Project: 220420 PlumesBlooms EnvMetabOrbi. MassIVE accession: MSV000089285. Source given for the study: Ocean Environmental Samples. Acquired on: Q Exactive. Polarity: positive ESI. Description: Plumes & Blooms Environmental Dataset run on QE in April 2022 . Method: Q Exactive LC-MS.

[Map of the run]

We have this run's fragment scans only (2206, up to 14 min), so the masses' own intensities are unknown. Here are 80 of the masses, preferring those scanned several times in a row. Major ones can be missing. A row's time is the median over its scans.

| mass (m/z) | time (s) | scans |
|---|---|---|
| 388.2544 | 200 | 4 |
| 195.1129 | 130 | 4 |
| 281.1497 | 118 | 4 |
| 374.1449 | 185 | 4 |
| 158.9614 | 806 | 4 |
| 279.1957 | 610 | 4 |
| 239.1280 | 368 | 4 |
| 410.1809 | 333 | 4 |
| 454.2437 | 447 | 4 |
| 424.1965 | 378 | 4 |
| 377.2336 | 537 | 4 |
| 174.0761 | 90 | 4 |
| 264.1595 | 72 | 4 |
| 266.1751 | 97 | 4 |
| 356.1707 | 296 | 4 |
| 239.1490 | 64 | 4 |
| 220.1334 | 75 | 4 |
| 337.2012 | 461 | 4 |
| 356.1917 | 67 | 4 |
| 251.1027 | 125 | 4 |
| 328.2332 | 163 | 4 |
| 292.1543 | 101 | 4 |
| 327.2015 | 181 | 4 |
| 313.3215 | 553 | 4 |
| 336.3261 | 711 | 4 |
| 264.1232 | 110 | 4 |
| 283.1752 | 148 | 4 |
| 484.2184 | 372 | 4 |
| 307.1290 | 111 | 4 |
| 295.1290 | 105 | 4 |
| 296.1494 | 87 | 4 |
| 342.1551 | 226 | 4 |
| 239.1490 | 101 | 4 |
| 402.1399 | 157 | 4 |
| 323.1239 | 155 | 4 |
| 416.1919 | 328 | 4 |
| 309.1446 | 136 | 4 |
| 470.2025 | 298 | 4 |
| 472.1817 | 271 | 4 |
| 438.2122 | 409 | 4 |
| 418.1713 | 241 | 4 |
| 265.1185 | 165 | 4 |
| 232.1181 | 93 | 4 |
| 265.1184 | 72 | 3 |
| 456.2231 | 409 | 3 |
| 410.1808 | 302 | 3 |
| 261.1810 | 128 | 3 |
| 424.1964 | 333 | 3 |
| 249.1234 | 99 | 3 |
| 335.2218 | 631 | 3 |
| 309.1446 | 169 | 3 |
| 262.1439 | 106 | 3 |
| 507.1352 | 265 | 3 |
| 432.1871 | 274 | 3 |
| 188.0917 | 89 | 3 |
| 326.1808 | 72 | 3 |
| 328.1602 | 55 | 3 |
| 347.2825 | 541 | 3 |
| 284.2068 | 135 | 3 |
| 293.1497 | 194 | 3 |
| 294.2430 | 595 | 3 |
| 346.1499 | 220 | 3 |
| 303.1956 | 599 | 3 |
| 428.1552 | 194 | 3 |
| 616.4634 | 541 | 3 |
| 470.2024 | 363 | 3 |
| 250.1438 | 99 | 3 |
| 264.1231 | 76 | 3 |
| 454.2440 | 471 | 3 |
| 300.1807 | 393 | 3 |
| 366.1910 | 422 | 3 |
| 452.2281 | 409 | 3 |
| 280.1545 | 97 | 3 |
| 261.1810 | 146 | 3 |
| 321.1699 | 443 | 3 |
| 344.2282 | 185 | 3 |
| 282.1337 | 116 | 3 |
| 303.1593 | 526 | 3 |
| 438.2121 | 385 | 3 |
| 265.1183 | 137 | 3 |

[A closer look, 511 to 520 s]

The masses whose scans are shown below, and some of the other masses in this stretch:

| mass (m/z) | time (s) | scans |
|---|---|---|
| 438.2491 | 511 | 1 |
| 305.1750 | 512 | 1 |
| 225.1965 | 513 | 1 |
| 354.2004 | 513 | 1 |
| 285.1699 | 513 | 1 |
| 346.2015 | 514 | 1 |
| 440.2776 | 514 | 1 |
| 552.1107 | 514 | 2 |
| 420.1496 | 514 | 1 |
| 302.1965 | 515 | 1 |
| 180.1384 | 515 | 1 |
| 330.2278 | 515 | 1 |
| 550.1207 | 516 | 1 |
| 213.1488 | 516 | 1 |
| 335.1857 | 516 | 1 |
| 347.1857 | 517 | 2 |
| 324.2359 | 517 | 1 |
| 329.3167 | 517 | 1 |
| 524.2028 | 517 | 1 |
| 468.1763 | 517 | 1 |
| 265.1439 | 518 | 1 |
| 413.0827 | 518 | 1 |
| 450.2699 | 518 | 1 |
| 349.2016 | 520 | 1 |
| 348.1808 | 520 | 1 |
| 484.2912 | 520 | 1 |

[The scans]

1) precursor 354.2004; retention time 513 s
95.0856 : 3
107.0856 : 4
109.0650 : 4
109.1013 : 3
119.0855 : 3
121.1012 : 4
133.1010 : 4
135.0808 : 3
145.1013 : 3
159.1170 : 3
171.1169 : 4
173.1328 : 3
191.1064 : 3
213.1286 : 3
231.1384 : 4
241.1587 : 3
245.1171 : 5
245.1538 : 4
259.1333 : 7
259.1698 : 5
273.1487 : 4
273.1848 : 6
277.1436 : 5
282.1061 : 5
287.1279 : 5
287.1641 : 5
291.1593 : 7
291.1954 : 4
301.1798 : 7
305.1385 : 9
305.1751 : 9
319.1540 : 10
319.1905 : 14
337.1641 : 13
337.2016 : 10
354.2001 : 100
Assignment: Best ion formula, uncertain: C15H29N3NaO5+. The call may need more than this one scan.

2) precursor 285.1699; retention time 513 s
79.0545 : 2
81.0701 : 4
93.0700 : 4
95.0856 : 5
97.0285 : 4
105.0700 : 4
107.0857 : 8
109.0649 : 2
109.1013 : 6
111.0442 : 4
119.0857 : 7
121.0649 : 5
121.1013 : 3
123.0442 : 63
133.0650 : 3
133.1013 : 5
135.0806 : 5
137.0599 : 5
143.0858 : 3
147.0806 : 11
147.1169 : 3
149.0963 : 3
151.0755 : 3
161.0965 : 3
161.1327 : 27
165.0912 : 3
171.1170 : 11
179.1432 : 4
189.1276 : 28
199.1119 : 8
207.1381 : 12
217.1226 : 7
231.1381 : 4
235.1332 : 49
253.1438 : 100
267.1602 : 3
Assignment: Likely formula C15H24O5 ([M+H]+, ion C15H25O5+). Estimated probability 0.98.
Peak formulas, by exact mass:
m/z 95.0856 C7H11+
m/z 107.0857 C8H11+
m/z 109.1013 C8H13+
m/z 111.0442 C6H7O2+
m/z 119.0857 C9H11+
m/z 121.0649 C8H9O+
m/z 123.0442 C7H7O2+
m/z 133.1013 C10H13+
m/z 135.0806 C9H11O+
m/z 137.0599 C8H9O2+
m/z 147.0806 C10H11O+
m/z 161.1327 C12H17+
m/z 171.1170 C13H15+
m/z 189.1276 C13H17O+
m/z 199.1119 C14H15O+
m/z 207.1381 C13H19O2+ loss of C2H6O3
m/z 217.1226 C14H17O2+
m/z 235.1332 C14H19O3+
m/z 253.1438 C14H21O4+ loss of CH4O

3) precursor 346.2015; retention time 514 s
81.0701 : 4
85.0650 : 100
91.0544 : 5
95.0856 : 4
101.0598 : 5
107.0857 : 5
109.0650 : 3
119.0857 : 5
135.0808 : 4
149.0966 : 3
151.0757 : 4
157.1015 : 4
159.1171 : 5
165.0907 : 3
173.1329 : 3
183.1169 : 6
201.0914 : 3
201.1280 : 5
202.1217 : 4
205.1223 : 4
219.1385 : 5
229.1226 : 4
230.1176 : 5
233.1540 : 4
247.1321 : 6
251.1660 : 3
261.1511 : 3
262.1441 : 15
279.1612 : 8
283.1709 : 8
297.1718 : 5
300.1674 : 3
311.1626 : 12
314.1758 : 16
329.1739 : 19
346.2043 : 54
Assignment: Formula candidates: C20H28NO4+, score 0.83. Top candidate: [M+NH4]+ of C20H24O4. Under C20H28NO4+: fragments: 314.1758 C19H24NO3+, 262.1441 C15H20NO3+, 247.1321 C15H19O3+, 233.1540 C15H21O2+, 230.1176 C14H16NO2+, 229.1226 C15H17O2+, 219.1385 C14H19O2+, 201.1280 C14H17O+, 183.1169 C14H15+, 159.1171 C12H15+, 135.0808 C9H11O+, 119.0857 C9H11+, 107.0857 C8H11+, 101.0598 C5H9O2+, 91.0544 C7H7+, 85.0650 C5H9O+. Precursor loses CH4O to 314.1758.

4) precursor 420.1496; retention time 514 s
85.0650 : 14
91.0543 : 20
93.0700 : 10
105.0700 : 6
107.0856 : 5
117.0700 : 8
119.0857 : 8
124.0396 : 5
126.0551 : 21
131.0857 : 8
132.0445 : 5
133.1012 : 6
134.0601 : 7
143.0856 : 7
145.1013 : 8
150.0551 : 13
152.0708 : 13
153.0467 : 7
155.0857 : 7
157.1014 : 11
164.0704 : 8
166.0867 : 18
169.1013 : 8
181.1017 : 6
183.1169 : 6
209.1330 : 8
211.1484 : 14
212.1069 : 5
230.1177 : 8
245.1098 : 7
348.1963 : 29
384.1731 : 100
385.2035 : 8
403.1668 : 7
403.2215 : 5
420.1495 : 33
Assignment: Precursor loses HCl to 384.1731. By mass alone: 169.1013 C13H13+, 166.0867 C9H12NO2+, 157.1014 C12H13+, 155.0857 C12H11+, 152.0708 C8H10NO2+, 145.1013 C11H13+, 143.0856 C11H11+, 133.1012 C10H13+, 131.0857 C10H11+, 126.0551 C6H8NO2+, 124.0396 C6H6NO2+, 119.0857 C9H11+, 117.0700 C9H9+, 107.0856 C8H11+, 105.0700 C8H9+, 93.0700 C7H9+, 91.0543 C7H7+, 85.0650 C5H9O+.

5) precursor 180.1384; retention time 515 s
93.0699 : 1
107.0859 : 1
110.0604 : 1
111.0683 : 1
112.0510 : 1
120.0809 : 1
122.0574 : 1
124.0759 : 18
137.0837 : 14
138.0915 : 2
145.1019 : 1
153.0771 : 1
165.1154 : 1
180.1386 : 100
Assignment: Composition C11H18NO+; not identified further. Estimated probability 1.00.
Peak formulas, by exact mass:
m/z 110.0604 C6H8NO+ loss of C5H10
m/z 120.0809 C8H10N+ loss of C3H8O
m/z 124.0759 C7H10NO+ loss of C4H8
m/z 137.0837 C8H11NO+•
m/z 138.0915 C8H12NO+ loss of C3H6
m/z 180.1386 precursor

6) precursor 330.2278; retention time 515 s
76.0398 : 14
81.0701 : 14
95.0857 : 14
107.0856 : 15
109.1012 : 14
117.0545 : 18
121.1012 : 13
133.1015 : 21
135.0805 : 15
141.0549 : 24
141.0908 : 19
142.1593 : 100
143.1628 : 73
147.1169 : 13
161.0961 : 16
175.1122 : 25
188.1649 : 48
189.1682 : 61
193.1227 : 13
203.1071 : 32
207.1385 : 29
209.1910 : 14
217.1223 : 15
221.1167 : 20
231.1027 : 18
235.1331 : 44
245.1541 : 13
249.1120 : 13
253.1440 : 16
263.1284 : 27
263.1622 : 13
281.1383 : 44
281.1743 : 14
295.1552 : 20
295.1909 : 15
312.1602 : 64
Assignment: Best ion formula, uncertain: C17H32NO5+. Estimated probability 0.72.
Peak formulas, by exact mass:
m/z 81.0701 C6H9+
m/z 95.0857 C7H11+
m/z 107.0856 C8H11+
m/z 109.1012 C8H13+
m/z 117.0545 C5H9O3+
m/z 121.1012 C9H13+
m/z 133.1015 C10H13+
m/z 135.0805 C9H11O+
m/z 141.0549 C7H9O3+
m/z 141.0908 C8H13O2+
m/z 147.1169 C11H15+
m/z 161.0961 C11H13O+
m/z 175.1122 C12H15O+
m/z 188.1649 C10H22NO2+
m/z 209.1910 C14H25O+
m/z 217.1223 C14H17O2+
m/z 235.1331 C14H19O3+
m/z 245.1541 C16H21O2+
m/z 253.1440 C14H21O4+
m/z 281.1743 C16H25O4+
m/z 295.1909 C17H27O4+ loss of H2O + NH3

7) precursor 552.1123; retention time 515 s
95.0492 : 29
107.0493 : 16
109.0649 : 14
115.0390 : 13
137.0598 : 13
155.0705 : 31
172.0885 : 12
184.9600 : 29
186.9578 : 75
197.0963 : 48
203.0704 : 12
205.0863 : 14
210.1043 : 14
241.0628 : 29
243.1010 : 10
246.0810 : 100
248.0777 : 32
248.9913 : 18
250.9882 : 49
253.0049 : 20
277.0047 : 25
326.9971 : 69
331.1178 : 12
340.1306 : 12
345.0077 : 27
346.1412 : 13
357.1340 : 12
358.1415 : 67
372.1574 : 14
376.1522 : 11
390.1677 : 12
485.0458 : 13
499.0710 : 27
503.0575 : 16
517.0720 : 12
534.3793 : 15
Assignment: By mass alone: 155.0705 C8H11O3+, 137.0598 C8H9O2+, 115.0390 C5H7O3+, 109.0649 C7H9O+, 107.0493 C7H7O+, 95.0492 C6H7O+.

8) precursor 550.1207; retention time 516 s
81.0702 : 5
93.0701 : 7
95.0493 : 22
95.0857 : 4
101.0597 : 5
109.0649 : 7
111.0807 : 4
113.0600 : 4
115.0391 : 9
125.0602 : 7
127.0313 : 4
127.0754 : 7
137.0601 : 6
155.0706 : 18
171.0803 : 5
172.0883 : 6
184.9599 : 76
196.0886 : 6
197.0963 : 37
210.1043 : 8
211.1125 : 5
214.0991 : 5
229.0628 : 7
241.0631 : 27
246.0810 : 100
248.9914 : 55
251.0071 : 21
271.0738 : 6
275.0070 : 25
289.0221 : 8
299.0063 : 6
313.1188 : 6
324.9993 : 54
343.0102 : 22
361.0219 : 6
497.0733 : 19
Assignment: Formula candidates: C16H30N3O14P2+, score 0.43. By mass alone: 171.0803 C12H11O+, 155.0706 C8H11O3+, 137.0601 C8H9O2+, 127.0754 C7H11O2+, 125.0602 C7H9O2+, 115.0391 C5H7O3+, 109.0649 C7H9O+, 101.0597 C5H9O2+, 95.0493 C6H7O+, 93.0701 C7H9+.

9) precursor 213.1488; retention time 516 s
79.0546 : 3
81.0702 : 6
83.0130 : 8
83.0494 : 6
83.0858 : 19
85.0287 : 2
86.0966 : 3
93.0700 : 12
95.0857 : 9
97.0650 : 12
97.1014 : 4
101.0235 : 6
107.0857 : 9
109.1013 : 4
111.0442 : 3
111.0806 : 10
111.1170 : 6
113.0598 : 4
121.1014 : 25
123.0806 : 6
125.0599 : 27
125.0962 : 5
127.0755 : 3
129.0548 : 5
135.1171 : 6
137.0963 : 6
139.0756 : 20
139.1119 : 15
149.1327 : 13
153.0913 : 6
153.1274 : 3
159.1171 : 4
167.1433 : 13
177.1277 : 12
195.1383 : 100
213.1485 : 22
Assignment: Likely formula C12H20O3 ([M+H]+, ion C12H21O3+). Estimated probability 0.95.
Peak formulas, by exact mass:
m/z 81.0702 C6H9+
m/z 83.0130 C4H3O2+
m/z 83.0494 C5H7O+
m/z 83.0858 C6H11+
m/z 93.0700 C7H9+
m/z 95.0857 C7H11+
m/z 97.0650 C6H9O+
m/z 97.1014 C7H13+
m/z 101.0235 C4H5O3+
m/z 107.0857 C8H11+
m/z 111.0806 C7H11O+
m/z 111.1170 C8H15+
m/z 113.0598 C6H9O2+
m/z 121.1014 C9H13+ loss of C3H8O3
m/z 123.0806 C8H11O+ loss of C4H10O2
m/z 125.0599 C7H9O2+ loss of C5H12O
m/z 125.0962 C8H13O+ loss of C4H8O2
m/z 129.0548 C6H9O3+ loss of C6H12
m/z 135.1171 C10H15+ loss of C2H6O3
m/z 137.0963 C9H13O+ loss of C3H8O2
m/z 139.0756 C8H11O2+ loss of C4H10O
m/z 139.1119 C9H15O+ loss of C3H6O2
m/z 149.1327 C11H17+ loss of CH2O2 + H2O
m/z 153.0913 C9H13O2+ loss of C3H8O
m/z 159.1171 C12H15+ loss of 3 H2O
m/z 167.1433 C11H19O+ loss of CH2O2
m/z 177.1277 C12H17O+ loss of 2 H2O
m/z 195.1383 C12H19O2+ loss of H2O
m/z 213.1485 precursor

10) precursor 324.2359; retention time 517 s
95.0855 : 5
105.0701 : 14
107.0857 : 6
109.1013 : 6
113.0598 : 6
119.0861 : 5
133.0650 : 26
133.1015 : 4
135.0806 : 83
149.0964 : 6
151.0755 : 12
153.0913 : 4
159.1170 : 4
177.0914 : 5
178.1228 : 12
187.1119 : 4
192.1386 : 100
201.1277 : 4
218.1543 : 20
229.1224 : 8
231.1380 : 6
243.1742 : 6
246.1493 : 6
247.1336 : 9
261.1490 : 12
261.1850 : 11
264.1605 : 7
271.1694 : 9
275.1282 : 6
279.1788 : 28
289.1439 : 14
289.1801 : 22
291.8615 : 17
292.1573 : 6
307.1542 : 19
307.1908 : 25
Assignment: Best ion formula, uncertain: C19H34NOS+. Estimated probability 0.53.
Peak formulas, by exact mass:
m/z 95.0855 C7H11+
m/z 105.0701 C8H9+
m/z 107.0857 C8H11+
m/z 109.1013 C8H13+
m/z 119.0861 C9H11+
m/z 133.0650 C9H9O+
m/z 133.1015 C10H13+
m/z 135.0806 C9H11O+
m/z 149.0964 C10H13O+
m/z 159.1170 C12H15+
m/z 178.1228 C11H16NO+
m/z 192.1386 C12H18NO+
m/z 218.1543 C14H20NO+
m/z 279.1788 C17H27OS+ loss of C2H7N

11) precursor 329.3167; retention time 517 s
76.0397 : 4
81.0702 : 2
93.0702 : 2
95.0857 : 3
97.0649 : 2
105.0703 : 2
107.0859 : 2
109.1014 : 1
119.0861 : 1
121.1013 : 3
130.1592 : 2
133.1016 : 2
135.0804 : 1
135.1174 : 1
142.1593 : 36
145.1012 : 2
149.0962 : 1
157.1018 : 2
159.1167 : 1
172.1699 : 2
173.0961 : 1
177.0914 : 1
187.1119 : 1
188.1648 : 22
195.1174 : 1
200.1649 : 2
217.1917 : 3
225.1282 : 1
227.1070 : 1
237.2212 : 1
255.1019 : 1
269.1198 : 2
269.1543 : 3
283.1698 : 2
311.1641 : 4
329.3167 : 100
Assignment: Likely formula C19H40N2O2 ([M+H]+, ion C19H41N2O2+). Estimated probability 0.84.
Peak formulas, by exact mass:
m/z 76.0397 C2H6NO2+
m/z 81.0702 C6H9+
m/z 93.0702 C7H9+
m/z 95.0857 C7H11+
m/z 97.0649 C6H9O+
m/z 105.0703 C8H9+
m/z 107.0859 C8H11+
m/z 121.1013 C9H13+
m/z 130.1592 C8H20N+
m/z 133.1016 C10H13+
m/z 135.1174 C10H15+
m/z 142.1593 C9H20N+
m/z 145.1012 C11H13+
m/z 159.1167 C12H15+
m/z 172.1699 C10H22NO+
m/z 188.1648 C10H22NO2+
m/z 200.1649 C11H22NO2+
m/z 217.1917 C11H25N2O2+
m/z 329.3167 precursor

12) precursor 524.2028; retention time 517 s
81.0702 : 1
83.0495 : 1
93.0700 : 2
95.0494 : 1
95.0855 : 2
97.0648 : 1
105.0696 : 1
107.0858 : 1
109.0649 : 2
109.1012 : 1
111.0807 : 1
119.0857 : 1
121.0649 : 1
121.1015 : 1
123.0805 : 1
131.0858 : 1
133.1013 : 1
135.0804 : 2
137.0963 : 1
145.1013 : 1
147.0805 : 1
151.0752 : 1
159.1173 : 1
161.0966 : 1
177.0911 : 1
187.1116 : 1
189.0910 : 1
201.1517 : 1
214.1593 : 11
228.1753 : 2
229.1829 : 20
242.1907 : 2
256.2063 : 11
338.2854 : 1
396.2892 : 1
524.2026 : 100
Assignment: Formula candidates: C27H30N3O8+, score 0.46. By mass alone: 145.1013 C11H13+, 135.0804 C9H11O+, 133.1013 C10H13+, 131.0858 C10H11+, 123.0805 C8H11O+, 121.1015 C9H13+, 121.0649 C8H9O+, 119.0857 C9H11+, 109.1012 C8H13+, 109.0649 C7H9O+, 107.0858 C8H11+, 105.0696 C8H9+, 95.0855 C7H11+, 95.0494 C6H7O+, 93.0700 C7H9+, 83.0495 C5H7O+, 81.0702 C6H9+.

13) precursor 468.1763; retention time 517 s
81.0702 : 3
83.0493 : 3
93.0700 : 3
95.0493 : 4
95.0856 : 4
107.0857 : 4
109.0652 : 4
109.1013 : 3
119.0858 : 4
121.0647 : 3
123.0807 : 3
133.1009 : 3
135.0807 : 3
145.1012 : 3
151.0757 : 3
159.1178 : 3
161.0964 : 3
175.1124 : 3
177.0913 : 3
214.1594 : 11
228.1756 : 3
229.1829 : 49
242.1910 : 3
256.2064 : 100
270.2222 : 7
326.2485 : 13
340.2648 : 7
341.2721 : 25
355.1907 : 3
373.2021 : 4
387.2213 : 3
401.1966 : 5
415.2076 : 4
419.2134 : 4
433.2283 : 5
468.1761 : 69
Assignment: Formula candidates: C24H26N3O7+, score 0.20.

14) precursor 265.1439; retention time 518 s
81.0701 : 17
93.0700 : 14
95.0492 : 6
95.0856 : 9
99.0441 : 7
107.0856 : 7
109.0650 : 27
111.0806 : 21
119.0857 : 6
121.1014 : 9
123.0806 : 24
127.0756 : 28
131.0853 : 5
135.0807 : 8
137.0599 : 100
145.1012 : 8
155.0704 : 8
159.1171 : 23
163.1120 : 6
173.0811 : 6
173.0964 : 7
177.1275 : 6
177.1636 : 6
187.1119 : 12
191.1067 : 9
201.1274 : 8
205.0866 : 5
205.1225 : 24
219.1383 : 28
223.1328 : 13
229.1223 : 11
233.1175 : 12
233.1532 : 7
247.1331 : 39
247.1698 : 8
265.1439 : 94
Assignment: Composition C15H21O4+; not identified further. Estimated probability 1.00.
Peak formulas, by exact mass:
m/z 81.0701 C6H9+
m/z 93.0700 C7H9+
m/z 95.0492 C6H7O+
m/z 95.0856 C7H11+
m/z 99.0441 C5H7O2+
m/z 107.0856 C8H11+
m/z 109.0650 C7H9O+
m/z 111.0806 C7H11O+
m/z 119.0857 C9H11+
m/z 121.1014 C9H13+
m/z 123.0806 C8H11O+
m/z 127.0756 C7H11O2+
m/z 131.0853 C10H11+
m/z 135.0807 C9H11O+
m/z 137.0599 C8H9O2+
m/z 145.1012 C11H13+
m/z 155.0704 C8H11O3+
m/z 159.1171 C12H15+
m/z 163.1120 C11H15O+
m/z 173.0811 C8H13O4+ loss of C7H8
m/z 173.0964 C12H13O+ loss of C3H8O3
m/z 177.1275 C12H17O+ loss of C3H4O3
m/z 177.1636 C13H21+ loss of C2O4
m/z 187.1119 C13H15O+ loss of C2H6O3
m/z 191.1067 C12H15O2+ loss of C3H6O2
m/z 201.1274 C14H17O+ loss of CH2O2 + H2O
m/z 205.0866 C12H13O3+ loss of C3H8O
m/z 205.1225 C13H17O2+ loss of C2H4O2
m/z 219.1383 C14H19O2+ loss of CH2O2
m/z 223.1328 C13H19O3+ loss of C2H2O
m/z 229.1223 C15H17O2+ loss of 2 H2O
m/z 233.1175 C14H17O3+ loss of CH4O
m/z 247.1331 C15H19O3+ loss of H2O
m/z 265.1439 precursor

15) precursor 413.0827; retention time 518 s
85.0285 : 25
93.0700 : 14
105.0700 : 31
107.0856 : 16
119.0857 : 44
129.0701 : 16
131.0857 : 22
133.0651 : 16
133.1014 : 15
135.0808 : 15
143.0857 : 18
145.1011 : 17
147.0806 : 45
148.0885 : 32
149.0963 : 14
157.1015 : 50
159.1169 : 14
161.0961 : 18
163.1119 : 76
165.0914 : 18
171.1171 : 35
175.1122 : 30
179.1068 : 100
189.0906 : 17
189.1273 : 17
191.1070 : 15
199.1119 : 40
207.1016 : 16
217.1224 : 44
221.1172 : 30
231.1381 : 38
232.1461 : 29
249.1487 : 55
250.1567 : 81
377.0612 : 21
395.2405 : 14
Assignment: Precursor loses 2 H2O to 377.0612. By mass alone: 171.1171 C13H15+, 165.0914 C10H13O2+, 163.1119 C11H15O+, 159.1169 C12H15+, 157.1015 C12H13+, 149.0963 C10H13O+, 145.1011 C11H13+, 143.0857 C11H11+, 135.0808 C9H11O+, 133.1014 C10H13+, 131.0857 C10H11+, 129.0701 C10H9+, 119.0857 C9H11+, 107.0856 C8H11+, 105.0700 C8H9+, 93.0700 C7H9+, 85.0285 C4H5O2+.

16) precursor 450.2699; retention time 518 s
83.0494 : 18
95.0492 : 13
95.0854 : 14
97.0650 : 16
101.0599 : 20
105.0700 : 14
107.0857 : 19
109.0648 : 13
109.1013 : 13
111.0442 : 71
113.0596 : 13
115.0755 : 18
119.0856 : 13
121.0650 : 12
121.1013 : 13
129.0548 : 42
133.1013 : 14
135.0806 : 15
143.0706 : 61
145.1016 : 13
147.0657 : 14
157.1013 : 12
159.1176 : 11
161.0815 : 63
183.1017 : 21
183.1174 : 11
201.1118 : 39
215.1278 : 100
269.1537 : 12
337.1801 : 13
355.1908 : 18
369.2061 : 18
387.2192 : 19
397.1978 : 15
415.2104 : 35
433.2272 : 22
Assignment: Likely formula C21H36O9 ([M+NH4]+, ion C21H40NO9+). Estimated probability 0.97.
Peak formulas, by exact mass:
m/z 83.0494 C5H7O+
m/z 95.0492 C6H7O+
m/z 95.0854 C7H11+
m/z 97.0650 C6H9O+
m/z 101.0599 C5H9O2+
m/z 105.0700 C8H9+
m/z 107.0857 C8H11+
m/z 109.0648 C7H9O+
m/z 109.1013 C8H13+
m/z 111.0442 C6H7O2+
m/z 113.0596 C6H9O2+
m/z 115.0755 C6H11O2+
m/z 119.0856 C9H11+
m/z 121.0650 C8H9O+
m/z 121.1013 C9H13+
m/z 129.0548 C6H9O3+
m/z 133.1013 C10H13+
m/z 135.0806 C9H11O+
m/z 143.0706 C7H11O3+
m/z 145.1016 C11H13+
m/z 147.0657 C6H11O4+
m/z 157.1013 C12H13+
m/z 159.1176 C12H15+
m/z 161.0815 C7H13O4+
m/z 183.1017 C10H15O3+
m/z 183.1174 C14H15+
m/z 201.1118 C10H17O4+
m/z 215.1278 C11H19O4+

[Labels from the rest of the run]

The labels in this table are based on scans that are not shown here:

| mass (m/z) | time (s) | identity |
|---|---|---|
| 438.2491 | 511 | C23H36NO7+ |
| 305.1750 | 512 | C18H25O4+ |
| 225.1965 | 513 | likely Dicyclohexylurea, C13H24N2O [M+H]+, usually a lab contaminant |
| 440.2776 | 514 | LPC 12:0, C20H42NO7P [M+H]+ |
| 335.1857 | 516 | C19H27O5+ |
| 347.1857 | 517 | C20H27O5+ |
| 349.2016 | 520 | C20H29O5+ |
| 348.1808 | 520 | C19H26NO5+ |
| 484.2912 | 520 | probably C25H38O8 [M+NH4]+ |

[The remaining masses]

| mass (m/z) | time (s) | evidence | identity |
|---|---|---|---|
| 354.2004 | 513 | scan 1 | tentatively C15H29N3NaO5+ |
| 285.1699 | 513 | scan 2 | probably C15H24O5 [M+H]+ |
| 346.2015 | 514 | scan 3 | unknown |
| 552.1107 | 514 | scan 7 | unknown |
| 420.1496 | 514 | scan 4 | unknown |
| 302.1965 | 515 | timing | probably [M+NH4]+ of the molecule that gives 285.1699 (C15H24O5) |
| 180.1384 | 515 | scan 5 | C11H18NO+ |
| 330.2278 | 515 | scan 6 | tentatively C17H32NO5+ |
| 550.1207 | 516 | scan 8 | unknown |
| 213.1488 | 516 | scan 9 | probably C12H20O3 [M+H]+ |
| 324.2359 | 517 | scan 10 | tentatively C19H34NOS+ |
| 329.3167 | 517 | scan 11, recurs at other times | probably C19H40N2O2 [M+H]+ (perhaps background, or a peak's tail) |
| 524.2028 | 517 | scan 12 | unknown |
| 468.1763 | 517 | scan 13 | unknown |
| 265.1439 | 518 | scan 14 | C15H21O4+ |
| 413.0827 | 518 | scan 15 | unknown |
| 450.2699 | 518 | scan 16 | probably C21H36O9 [M+NH4]+ |

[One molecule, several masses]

- At 513 s, 2 masses probably come from one molecule, C15H24O5: 285.1699 [M+H]+ and 302.1965 [M+NH4]+.